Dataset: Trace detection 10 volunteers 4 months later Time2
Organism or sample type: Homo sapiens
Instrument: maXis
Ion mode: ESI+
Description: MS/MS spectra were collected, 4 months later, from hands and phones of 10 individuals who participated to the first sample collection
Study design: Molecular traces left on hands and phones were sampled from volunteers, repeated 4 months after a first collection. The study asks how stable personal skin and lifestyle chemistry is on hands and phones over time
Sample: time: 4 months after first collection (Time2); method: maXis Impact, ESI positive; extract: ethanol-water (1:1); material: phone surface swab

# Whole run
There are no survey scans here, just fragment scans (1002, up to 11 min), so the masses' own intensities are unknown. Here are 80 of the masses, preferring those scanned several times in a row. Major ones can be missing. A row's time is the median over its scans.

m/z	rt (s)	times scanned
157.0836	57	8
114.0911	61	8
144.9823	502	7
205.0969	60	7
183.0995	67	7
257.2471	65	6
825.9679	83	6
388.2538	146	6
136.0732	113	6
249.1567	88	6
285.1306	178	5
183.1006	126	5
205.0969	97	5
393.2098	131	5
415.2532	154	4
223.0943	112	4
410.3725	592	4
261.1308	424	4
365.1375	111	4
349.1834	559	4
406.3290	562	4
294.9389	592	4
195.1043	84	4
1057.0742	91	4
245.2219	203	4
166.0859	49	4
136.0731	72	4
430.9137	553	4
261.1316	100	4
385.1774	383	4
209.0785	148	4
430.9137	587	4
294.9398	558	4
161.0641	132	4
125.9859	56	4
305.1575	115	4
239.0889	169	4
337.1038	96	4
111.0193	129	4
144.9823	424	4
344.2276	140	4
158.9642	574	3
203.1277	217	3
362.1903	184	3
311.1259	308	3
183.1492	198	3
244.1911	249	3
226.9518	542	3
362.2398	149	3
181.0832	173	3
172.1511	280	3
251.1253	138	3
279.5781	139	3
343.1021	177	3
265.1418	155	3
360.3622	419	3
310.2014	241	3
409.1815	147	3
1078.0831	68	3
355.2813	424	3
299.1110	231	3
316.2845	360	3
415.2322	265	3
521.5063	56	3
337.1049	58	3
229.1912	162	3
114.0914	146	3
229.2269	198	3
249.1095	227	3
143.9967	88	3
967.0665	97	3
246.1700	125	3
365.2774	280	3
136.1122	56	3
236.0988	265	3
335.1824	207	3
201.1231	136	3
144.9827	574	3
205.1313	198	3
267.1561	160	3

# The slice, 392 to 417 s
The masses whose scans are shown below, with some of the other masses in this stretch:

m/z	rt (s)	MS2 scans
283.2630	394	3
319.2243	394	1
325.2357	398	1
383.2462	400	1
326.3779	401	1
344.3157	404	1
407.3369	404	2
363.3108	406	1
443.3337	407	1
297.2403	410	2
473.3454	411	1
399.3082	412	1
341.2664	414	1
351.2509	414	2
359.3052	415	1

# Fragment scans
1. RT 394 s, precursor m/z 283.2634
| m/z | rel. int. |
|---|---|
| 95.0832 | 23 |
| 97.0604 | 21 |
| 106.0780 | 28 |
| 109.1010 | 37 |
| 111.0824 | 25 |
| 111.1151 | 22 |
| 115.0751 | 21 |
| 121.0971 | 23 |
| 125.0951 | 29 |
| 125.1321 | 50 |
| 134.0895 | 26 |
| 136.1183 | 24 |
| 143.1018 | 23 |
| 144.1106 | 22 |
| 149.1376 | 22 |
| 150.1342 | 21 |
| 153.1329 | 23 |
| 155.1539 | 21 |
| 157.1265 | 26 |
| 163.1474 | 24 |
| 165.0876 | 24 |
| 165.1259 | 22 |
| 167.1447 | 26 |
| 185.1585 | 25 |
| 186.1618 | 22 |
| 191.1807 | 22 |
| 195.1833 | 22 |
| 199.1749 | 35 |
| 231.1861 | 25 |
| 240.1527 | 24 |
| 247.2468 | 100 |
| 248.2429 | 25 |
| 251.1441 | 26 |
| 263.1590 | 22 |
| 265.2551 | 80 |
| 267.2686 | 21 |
Composition C18H35O2+; not identified further. Much of the strong signal is not assigned to this ion.

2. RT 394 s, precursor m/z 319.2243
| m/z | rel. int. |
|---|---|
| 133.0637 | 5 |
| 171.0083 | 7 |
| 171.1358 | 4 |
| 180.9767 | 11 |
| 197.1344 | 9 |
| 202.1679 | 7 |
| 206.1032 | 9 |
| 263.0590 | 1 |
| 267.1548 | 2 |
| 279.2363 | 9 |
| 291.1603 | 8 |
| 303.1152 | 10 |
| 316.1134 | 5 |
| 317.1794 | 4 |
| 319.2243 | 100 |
Tentative composition C18H32NaO3+. Another ion of the same compound would help confirm this.

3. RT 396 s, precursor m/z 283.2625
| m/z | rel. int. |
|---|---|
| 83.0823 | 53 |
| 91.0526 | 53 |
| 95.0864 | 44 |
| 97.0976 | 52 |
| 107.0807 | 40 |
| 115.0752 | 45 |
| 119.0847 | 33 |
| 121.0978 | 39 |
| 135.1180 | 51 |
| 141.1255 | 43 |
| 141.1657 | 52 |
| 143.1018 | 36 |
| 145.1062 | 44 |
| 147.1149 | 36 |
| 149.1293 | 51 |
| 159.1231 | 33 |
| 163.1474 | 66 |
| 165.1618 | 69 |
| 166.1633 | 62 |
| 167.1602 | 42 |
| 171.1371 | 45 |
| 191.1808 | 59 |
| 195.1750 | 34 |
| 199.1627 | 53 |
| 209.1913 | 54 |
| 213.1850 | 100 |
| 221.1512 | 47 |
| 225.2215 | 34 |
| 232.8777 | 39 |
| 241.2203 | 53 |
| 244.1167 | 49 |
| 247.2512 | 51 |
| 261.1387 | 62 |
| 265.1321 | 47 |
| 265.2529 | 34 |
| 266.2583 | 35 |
Composition C18H35O2+; not identified further. Much of the strong signal is not assigned to this ion.

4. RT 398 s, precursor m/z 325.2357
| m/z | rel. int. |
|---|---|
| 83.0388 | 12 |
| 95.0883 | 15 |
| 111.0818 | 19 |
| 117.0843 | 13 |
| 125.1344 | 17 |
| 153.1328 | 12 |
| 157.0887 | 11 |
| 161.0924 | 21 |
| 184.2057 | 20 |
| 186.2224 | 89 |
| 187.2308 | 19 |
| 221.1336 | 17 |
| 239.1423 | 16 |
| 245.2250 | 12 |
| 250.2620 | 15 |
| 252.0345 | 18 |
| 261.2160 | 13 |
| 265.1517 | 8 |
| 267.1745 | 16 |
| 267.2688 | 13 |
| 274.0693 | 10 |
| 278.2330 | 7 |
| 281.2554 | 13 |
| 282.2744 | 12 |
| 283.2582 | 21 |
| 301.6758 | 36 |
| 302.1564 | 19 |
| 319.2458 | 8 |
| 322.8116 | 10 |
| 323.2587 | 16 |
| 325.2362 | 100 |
Tentative composition C17H34NaO4+. Another ion of the same compound would help confirm this. Much of the strong signal is not assigned to this ion.

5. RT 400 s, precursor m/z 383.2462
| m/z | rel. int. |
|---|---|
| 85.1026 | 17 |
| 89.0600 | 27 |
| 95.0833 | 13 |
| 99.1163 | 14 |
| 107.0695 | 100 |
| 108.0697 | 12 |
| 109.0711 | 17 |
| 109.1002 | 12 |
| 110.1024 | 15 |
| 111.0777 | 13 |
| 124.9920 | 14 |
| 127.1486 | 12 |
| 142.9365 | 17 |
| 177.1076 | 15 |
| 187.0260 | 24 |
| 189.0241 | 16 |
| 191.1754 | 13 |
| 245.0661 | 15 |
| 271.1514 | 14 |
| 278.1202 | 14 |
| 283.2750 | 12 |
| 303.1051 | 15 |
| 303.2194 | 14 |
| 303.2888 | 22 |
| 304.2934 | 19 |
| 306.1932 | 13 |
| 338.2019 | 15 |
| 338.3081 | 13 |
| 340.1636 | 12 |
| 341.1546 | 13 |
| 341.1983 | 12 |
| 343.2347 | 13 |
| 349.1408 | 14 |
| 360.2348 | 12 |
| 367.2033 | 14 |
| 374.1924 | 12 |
Tentative composition C18H39O6S+. This scan alone may not settle the call.

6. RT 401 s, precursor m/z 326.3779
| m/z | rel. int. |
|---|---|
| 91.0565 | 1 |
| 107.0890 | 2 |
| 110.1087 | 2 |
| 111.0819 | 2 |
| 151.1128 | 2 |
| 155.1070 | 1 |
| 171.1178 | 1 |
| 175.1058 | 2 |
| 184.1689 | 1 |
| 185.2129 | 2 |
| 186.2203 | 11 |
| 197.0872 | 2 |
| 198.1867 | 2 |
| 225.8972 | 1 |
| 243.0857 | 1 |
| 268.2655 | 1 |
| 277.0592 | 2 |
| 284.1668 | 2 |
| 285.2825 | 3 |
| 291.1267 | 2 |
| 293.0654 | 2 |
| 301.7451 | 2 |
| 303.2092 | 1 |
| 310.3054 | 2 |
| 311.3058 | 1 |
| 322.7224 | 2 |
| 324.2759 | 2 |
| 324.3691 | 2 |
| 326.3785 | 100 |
[M]+ of C22H48N; a weak lead is Didecyl-dimethylammonium, CCCCCCCCCC[N+](C)(C)CCCCCCCCCC or something close to it.

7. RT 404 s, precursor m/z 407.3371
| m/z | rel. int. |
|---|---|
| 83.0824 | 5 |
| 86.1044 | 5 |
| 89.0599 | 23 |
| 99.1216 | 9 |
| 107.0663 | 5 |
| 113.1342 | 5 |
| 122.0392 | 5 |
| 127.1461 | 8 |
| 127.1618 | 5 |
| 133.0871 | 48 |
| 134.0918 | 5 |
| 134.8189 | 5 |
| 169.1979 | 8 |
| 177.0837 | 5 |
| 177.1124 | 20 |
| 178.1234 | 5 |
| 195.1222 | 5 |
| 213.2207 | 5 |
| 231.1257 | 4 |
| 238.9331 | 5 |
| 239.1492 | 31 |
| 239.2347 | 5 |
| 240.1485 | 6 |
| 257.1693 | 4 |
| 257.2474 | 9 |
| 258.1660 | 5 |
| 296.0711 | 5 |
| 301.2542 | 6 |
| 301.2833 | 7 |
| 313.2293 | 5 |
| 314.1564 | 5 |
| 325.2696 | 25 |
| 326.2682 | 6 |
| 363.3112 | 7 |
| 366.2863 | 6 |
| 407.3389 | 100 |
[M+H]+ of C22H46O6; a weak lead is Laureth-5, CCCCCCCCCCCCOCCOCCOCCOCCOCCO or something close to it.
Peak formulas, by exact mass: 113.1342: C8H17+; 127.1461: C9H19+; 195.1222: C8H19O5+; 213.2207: C14H29O+; 239.1492: C10H23O6+; 257.2474: C16H33O2+; 325.2696: C20H37O3+; 363.3112: C20H43O5+ (C2H4O lost); 407.3389: C22H47O6+ precursor
Possible structures for C22H46O6 [M+H]+ (probability): Laureth-5, CCCCCCCCCCCCOCCOCCOCCOCCOCCO: 0.41; CCCCCCCCC(C)CCOCCOCCOCCOCCOCCO: 0.05; CCCCCCCCCC(C)COCCOCCOCCOCCOCCO: 0.04; CCCCCCCCCCC(C)OCCOCCOCCOCCOCCO: 0.03; CCCCCC(C)CCCCCOCCOCCOCCOCCOCCO: 0.03; none of these: 0.44

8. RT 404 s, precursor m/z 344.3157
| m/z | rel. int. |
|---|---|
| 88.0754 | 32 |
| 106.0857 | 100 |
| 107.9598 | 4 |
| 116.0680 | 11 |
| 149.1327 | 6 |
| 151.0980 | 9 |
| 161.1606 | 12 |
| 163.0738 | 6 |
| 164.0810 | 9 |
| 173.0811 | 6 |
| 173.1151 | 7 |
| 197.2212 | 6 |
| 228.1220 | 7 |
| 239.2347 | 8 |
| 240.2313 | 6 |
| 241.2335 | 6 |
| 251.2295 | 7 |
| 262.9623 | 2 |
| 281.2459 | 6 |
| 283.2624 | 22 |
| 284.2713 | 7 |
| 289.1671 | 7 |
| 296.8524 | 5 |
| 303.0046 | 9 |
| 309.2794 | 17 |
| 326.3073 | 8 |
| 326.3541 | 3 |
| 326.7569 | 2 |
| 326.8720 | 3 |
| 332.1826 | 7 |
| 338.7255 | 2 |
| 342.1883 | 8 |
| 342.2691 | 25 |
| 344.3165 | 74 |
C20H42NO3+; most likely C20H41NO3 as [M+H]+. No structure assigned. Class: Fatty Acyls.
Peak formulas, by exact mass: 88.0754: C4H10NO+; 106.0857: C4H12NO2+; 149.1327: C11H17+; 173.1151: C9H17O3+; 239.2347: C16H31O+; 240.2313: C15H30NO+; 281.2459: C18H33O2+; 283.2624: C18H35O2+ (C2H7NO lost); 309.2794: C20H37O2+ (H2O + NH3 lost); 326.3073: C20H40NO2+ (H2O lost); 344.3165: C20H42NO3+ precursor
Possible structures for C20H41NO3 [M+H]+ (probability): N,N-bis(2-hydroxyethyl)hexadecanamide, CCCCCCCCCCCCCCCC(=O)N(CCO)CCO: 0.45; none of these: 0.55

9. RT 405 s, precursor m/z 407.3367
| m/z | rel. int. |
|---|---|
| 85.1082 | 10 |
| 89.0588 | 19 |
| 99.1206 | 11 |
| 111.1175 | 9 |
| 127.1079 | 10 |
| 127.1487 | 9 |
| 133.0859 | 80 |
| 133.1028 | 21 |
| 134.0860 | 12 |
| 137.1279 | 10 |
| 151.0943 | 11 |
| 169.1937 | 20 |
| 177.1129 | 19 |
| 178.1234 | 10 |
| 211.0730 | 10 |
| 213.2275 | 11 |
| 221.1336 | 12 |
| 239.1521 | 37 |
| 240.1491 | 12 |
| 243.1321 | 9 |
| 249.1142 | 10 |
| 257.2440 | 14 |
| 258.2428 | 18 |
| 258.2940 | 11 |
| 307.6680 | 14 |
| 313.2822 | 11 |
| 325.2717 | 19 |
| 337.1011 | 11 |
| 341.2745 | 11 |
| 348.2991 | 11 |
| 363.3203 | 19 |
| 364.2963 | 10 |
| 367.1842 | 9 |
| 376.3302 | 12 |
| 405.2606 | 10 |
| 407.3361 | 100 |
[M+H]+ of C22H46O6; a weak lead is Laureth-5, CCCCCCCCCCCCOCCOCCOCCOCCOCCO or something close to it.

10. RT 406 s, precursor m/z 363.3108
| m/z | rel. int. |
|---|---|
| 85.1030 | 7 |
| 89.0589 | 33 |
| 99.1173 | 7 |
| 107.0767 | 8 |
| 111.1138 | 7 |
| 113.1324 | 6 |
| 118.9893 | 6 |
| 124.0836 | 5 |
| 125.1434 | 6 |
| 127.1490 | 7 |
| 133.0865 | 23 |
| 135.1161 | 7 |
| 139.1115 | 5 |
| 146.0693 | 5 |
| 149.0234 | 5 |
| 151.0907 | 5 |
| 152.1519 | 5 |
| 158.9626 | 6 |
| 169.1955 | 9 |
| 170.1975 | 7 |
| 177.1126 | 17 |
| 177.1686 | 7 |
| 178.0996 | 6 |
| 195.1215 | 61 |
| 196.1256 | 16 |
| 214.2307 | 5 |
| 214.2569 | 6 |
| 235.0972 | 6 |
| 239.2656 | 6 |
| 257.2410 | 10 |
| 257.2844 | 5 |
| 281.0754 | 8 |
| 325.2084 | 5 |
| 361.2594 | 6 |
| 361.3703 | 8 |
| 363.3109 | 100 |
[M+H]+ of C20H42O5; a weak lead is 3,6,9,12-Tetraoxatetracosan-1-ol, CCCCCCCCCCCCOCCOCCOCCOCCO or something close to it. Class: Organooxygen compounds.
Peak formulas, by exact mass: 85.1030: C6H13+; 99.1173: C7H15+; 113.1324: C8H17+; 127.1490: C9H19+; 135.1161: C10H15+; 139.1115: C9H15O+; 169.1955: C12H25+; 195.1215: C8H19O5+; 257.2844: C17H37O+; 363.3109: C20H43O5+ precursor
Possible structures for C20H42O5 [M+H]+ (probability): 3,6,9,12-Tetraoxatetracosan-1-ol, CCCCCCCCCCCCOCCOCCOCCOCCO: 0.40; 2-[2-[2-[2-(3-methylundecoxy)ethoxy]ethoxy]ethoxy]ethanol, CCCCCCCCC(C)CCOCCOCCOCCOCCO: 0.06; 2-[2-[2-[2-(3-ethyldecoxy)ethoxy]ethoxy]ethoxy]ethanol, CCCCCCCC(CC)CCOCCOCCOCCOCCO: 0.05; 2-[2-[2-[2-(5-methylundecoxy)ethoxy]ethoxy]ethoxy]ethanol, CCCCCCC(C)CCCCOCCOCCOCCOCCO: 0.04; 2-[2-[2-[2-(4-methylundecoxy)ethoxy]ethoxy]ethoxy]ethanol, CCCCCCCC(C)CCCOCCOCCOCCOCCO: 0.03; none of these: 0.42

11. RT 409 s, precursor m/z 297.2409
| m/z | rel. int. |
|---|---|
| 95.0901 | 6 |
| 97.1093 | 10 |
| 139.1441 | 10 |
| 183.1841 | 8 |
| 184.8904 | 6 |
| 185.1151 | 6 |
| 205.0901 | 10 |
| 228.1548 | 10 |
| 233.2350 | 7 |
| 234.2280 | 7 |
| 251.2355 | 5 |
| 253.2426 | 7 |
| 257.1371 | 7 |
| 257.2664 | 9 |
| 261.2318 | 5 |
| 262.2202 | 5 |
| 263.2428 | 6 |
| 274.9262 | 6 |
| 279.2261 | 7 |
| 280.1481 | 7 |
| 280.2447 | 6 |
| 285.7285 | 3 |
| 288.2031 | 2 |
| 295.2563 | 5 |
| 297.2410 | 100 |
Tentative composition C18H33O3+. This scan alone may not settle the call.

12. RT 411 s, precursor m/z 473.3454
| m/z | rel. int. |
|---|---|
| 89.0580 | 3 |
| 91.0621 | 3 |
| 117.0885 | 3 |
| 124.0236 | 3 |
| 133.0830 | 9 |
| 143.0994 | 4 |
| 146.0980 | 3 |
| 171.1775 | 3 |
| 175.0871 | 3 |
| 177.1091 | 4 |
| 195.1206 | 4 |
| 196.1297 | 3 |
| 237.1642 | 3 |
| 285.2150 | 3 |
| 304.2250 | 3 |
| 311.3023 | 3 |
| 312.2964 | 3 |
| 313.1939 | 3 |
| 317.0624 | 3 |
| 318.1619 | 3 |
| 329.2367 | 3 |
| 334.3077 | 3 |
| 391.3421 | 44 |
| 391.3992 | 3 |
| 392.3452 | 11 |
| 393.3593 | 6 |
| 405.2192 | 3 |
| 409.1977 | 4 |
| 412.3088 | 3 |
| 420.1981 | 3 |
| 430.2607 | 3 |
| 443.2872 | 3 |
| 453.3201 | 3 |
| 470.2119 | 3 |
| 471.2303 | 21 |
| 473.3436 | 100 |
Tentative composition C24H50NaO7+. Another ion of the same compound would help confirm this.

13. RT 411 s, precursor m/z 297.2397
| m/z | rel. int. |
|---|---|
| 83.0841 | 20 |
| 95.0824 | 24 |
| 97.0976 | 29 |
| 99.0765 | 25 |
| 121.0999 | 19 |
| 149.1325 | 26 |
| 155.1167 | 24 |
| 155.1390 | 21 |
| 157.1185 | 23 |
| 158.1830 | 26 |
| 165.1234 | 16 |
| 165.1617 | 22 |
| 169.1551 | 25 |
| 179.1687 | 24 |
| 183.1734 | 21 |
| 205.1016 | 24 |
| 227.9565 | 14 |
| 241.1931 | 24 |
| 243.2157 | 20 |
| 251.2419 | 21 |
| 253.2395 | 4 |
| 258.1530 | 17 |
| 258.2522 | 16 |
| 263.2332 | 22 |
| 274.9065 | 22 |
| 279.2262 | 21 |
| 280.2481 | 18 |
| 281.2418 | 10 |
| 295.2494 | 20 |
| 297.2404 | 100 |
Tentative composition C18H33O3+. This scan alone may not settle the call.

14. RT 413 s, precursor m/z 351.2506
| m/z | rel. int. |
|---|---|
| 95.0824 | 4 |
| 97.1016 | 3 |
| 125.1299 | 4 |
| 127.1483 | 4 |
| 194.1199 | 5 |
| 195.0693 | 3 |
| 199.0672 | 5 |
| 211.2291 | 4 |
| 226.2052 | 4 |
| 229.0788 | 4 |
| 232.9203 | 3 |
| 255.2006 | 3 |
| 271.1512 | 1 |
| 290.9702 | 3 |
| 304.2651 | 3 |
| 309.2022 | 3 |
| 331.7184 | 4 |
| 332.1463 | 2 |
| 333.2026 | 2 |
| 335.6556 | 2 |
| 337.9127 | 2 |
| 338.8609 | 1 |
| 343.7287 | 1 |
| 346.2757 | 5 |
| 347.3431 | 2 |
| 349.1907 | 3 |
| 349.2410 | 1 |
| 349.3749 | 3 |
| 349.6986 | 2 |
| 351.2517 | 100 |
Tentative composition C19H36NaO4+. Another ion of the same compound would help confirm this.

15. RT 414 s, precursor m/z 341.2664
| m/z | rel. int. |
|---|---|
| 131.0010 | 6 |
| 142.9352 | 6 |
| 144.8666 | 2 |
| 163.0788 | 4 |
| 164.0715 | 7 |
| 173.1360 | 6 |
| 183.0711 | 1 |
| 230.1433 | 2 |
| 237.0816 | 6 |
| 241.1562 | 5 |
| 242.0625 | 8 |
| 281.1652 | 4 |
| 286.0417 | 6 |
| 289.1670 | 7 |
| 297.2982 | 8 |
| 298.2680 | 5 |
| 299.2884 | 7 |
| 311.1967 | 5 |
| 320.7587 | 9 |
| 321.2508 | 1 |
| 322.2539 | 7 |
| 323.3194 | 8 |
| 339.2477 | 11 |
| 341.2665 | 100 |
Tentative composition C18H38NaO4+. Another ion of the same compound would help confirm this.

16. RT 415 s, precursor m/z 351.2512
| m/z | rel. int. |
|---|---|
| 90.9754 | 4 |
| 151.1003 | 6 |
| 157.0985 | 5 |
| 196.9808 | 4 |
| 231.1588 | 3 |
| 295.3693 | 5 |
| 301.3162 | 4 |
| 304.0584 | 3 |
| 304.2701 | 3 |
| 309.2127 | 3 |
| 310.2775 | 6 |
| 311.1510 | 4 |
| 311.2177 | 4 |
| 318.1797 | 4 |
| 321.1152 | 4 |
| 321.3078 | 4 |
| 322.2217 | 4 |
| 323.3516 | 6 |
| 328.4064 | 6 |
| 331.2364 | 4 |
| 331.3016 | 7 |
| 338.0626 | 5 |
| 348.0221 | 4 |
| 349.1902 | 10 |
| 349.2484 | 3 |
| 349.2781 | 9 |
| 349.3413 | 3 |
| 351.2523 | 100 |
Tentative composition C19H36NaO4+. Another ion of the same compound would help confirm this.

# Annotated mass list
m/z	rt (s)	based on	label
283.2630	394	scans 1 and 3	probably C18H35O2+ (the spectrum may be mixed)
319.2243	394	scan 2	tentatively C18H32NaO3+
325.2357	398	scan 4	tentatively C17H34NaO4+ (the spectrum may be mixed)
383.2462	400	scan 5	tentatively C18H39O6S+
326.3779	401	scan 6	tentatively Didecyl-dimethylammonium or an isomer, C22H48N [M]+, usually a lab contaminant
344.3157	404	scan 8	probably C20H41NO3 [M+H]+
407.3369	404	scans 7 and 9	tentatively Laureth-5 or an isomer, C22H46O6 [M+H]+, usually a lab contaminant
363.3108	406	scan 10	tentatively 3,6,9,12-Tetraoxatetracosan-1-ol or an isomer, C20H42O5 [M+H]+, usually a lab contaminant
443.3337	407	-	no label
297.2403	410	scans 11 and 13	tentatively C18H33O3+
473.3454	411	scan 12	tentatively C24H50NaO7+
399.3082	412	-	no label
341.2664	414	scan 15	tentatively C18H38NaO4+
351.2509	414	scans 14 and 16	tentatively C19H36NaO4+
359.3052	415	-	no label